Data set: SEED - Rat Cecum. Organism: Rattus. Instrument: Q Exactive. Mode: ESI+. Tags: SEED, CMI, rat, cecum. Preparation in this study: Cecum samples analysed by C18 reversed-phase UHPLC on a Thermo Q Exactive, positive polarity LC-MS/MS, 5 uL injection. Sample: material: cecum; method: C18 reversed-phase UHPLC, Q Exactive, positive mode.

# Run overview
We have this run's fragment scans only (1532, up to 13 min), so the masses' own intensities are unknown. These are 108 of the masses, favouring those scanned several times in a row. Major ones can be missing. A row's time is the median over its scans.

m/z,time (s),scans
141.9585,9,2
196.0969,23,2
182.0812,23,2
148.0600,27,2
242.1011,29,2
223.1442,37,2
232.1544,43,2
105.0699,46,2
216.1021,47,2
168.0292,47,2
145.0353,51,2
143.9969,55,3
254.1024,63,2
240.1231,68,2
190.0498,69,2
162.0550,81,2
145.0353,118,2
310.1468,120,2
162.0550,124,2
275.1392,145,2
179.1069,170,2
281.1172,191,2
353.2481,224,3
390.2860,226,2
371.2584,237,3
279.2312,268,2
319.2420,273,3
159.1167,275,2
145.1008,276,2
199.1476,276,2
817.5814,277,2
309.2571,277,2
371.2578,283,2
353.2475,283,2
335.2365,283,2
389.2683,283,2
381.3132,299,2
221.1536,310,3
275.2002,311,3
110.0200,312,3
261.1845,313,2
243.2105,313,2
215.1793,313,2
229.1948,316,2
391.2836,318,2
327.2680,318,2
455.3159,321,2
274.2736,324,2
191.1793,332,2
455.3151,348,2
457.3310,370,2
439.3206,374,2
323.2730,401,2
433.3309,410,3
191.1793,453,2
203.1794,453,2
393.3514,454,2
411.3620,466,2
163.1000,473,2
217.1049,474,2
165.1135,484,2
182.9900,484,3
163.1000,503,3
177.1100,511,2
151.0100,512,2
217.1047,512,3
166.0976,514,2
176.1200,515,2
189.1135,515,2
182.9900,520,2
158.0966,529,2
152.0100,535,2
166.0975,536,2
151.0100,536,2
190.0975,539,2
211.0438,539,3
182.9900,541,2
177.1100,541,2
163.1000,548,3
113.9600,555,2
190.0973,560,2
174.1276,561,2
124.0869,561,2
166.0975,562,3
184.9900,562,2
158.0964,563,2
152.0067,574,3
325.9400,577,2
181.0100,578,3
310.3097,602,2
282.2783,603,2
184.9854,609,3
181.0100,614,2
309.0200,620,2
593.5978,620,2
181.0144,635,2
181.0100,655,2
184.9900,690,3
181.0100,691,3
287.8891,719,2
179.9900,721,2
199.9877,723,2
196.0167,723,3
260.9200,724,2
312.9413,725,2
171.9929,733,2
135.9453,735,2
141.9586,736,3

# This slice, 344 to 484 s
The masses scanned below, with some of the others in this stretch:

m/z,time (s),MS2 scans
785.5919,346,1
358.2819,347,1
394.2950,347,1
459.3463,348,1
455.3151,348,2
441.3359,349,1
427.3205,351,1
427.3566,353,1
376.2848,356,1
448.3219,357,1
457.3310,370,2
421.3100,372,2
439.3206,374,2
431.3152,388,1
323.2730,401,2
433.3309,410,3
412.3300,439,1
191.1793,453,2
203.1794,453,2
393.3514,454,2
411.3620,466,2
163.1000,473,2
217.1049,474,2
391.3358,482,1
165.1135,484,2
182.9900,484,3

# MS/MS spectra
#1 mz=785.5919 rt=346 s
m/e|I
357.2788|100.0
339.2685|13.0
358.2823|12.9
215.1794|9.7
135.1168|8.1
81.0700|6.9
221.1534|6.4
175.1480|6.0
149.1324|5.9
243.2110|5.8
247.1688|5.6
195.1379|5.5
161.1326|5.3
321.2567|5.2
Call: The ion is C48H81O8+. Class: Steroids and steroid derivatives.
Annotated peaks:
- 357.2788 C24H37O2+
- 339.2685 C24H35O+
- 321.2567 C24H33+
- 247.1688 C16H23O2+
- 243.2110 C18H27+
- 221.1534 C14H21O2+
- 215.1794 C16H23+
- 195.1379 C12H19O2+
- 175.1480 C13H19+
- 161.1326 C12H17+
- 149.1324 C11H17+
- 135.1168 C10H15+
- 81.0700 C6H9+

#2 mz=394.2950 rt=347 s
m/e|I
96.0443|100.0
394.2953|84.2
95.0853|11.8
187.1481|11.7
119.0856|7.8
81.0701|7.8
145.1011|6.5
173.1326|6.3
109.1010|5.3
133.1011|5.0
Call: Tentative composition C23H40NO4+.
Annotated peaks:
- 394.2953 C23H40NO4+ precursor
- 187.1481 C14H19+
- 173.1326 C13H17+
- 145.1011 C11H13+
- 133.1011 C10H13+
- 119.0856 C9H11+
- 109.1010 C8H13+
- 96.0443 C5H6NO+
- 95.0853 C7H11+
- 81.0701 C6H9+

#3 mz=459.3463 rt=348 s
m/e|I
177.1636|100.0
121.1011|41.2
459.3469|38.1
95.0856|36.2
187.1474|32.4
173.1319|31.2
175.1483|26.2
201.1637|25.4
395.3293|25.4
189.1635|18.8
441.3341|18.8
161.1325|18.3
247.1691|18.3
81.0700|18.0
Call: Ion C29H47O4+, likely [M+H]+ of C29H46O4; structure open. Class: Prenol lipids.
Annotated peaks:
- 459.3469 C29H47O4+ precursor
- 395.3293 C28H43O+ (loss of CH2O2 + H2O)
- 247.1691 C16H23O2+
- 201.1637 C15H21+
- 189.1635 C14H21+
- 187.1474 C14H19+
- 177.1636 C13H21+
- 175.1483 C13H19+
- 173.1319 C13H17+
- 161.1325 C12H17+
- 121.1011 C9H13+
- 95.0856 C7H11+
- 81.0700 C6H9+

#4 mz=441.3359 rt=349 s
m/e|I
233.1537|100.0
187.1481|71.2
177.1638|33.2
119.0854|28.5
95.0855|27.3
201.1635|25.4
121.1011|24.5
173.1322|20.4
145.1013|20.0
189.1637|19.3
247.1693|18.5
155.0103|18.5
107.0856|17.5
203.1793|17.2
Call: Elutes with scan 3, and the two masses fit one molecule, C29H46O4, as [M+H]+ there and [M+H-H2O]+ here. So this ion is probably C29H45O3+.
Annotated peaks:
- 247.1693 C16H23O2+
- 233.1537 C15H21O2+
- 203.1793 C15H23+
- 201.1635 C15H21+
- 189.1637 C14H21+
- 187.1481 C14H19+
- 177.1638 C13H21+
- 173.1322 C13H17+
- 145.1013 C11H13+
- 121.1011 C9H13+
- 119.0854 C9H11+
- 107.0856 C8H11+
- 95.0855 C7H11+

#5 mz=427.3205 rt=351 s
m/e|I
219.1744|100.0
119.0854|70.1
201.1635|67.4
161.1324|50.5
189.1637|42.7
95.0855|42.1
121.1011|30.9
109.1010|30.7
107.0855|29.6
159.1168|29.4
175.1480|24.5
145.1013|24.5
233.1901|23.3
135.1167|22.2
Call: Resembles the [M+H-2H2O]+ spectrum of Obeticholic acid (CCC1C(O)C2C3CCC(C(C)CCC(=O)O)C3(C)CCC2C2(C)CCC(O)CC12, m/z 385.3101); the precursor differs by +C2H2O. That gives C28H43O3+. The link is tentative.
Annotated peaks:
- 233.1901 C16H25O+
- 219.1744 C15H23O+
- 201.1635 C15H21+
- 189.1637 C14H21+
- 175.1480 C13H19+
- 161.1324 C12H17+
- 159.1168 C12H15+
- 145.1013 C11H13+
- 135.1167 C10H15+
- 121.1011 C9H13+
- 119.0854 C9H11+
- 109.1010 C8H13+
- 107.0855 C8H11+
- 95.0855 C7H11+

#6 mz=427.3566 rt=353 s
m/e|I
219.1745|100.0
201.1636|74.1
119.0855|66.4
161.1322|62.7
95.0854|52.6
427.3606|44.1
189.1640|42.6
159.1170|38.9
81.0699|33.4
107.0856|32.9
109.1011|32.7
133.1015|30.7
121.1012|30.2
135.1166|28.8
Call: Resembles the [M+H]+ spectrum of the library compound (CC(=CCCC(C)C1CCC2(C)C3=CCC4C(C)(C)C(=O)CCC4(C)C3CCC12C)C(=O)O, m/z 455.3520); the precursor differs by -CO. So [M+H]+ of C29H46O2. Treat the relationship as a lead only.
Annotated peaks:
- 427.3606 C29H47O2+ precursor
- 219.1745 C15H23O+
- 201.1636 C15H21+
- 189.1640 C14H21+
- 161.1322 C12H17+
- 159.1170 C12H15+
- 135.1166 C10H15+
- 133.1015 C10H13+
- 121.1012 C9H13+
- 119.0855 C9H11+
- 109.1011 C8H13+
- 107.0856 C8H11+
- 95.0854 C7H11+
- 81.0699 C6H9+

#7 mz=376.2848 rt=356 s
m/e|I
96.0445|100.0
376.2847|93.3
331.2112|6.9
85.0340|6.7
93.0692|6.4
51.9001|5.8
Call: The ion is C23H38NO3+.
Annotated peaks:
- 376.2847 C23H38NO3+ precursor
- 96.0445 C5H6NO+
- 93.0692 C7H9+
Chance of each structure:
- C=C1CC(CC2CCC(C3CCCCC3)CC2)N(C(=O)OC(C)(C)C)C1=O as [M+H]+: 0.25
- Pregnenolone acetate, CC(=O)OC1CCC2(C)C(=CCC3C2CCC2(C)C(C(C)=O)CCC32)C1 as [M+NH4]+: 0.04
- none of these: 0.71

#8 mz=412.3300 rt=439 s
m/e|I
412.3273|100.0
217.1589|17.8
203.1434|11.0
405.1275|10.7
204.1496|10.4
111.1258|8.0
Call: Tentative composition C28H43O2+. The selected precursor is its M+1 isotope peak.

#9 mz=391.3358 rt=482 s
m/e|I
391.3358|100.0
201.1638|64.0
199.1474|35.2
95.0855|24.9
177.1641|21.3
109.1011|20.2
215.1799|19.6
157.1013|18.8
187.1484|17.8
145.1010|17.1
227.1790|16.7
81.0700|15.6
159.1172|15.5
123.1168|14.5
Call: The ion is C29H43+. This ion alone may not settle the call.
Annotated peaks:
- 391.3358 C29H43+ precursor
- 227.1790 C17H23+
- 215.1799 C16H23+
- 201.1638 C15H21+
- 199.1474 C15H19+
- 187.1484 C14H19+
- 177.1641 C13H21+
- 159.1172 C12H15+
- 157.1013 C12H13+
- 145.1010 C11H13+
- 123.1168 C9H15+
- 109.1011 C8H13+
- 95.0855 C7H11+
- 81.0700 C6H9+

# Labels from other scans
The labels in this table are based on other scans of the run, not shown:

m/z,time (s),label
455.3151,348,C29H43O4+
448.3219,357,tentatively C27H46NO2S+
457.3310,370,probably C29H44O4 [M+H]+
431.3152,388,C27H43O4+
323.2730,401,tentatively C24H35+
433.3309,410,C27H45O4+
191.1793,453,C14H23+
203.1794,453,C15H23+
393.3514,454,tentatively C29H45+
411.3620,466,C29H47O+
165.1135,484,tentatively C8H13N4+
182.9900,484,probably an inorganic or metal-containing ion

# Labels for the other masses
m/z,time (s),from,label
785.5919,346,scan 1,C48H81O8+
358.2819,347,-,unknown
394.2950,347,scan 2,tentatively C23H40NO4+
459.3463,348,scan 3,probably C29H46O4 [M+H]+
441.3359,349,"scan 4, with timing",probably [M+H-H2O]+ of the molecule that gives 459.3463 (C29H46O4)
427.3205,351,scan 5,C28H43O3+
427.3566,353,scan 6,probably C29H46O2 [M+H]+
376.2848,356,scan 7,C23H38NO3+
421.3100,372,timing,probably [M+H-2H2O]+ of the molecule that gives 457.3310 (C29H44O4)
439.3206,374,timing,probably [M+H-H2O]+ of the molecule that gives 457.3310 (C29H44O4)
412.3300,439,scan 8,perhaps an isotope peak of C28H43O2+
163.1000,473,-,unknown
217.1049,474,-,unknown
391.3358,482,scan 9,probably C29H43+

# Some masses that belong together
- At 348 s, 2 masses probably come from one molecule, C29H46O4: 459.3463 [M+H]+ and 441.3359 [M+H-H2O]+.
- At 370 s, 3 masses probably come from one molecule, C29H44O4: 457.3310 [M+H]+, 439.3206 [M+H-H2O]+ and 421.3100 [M+H-2H2O]+.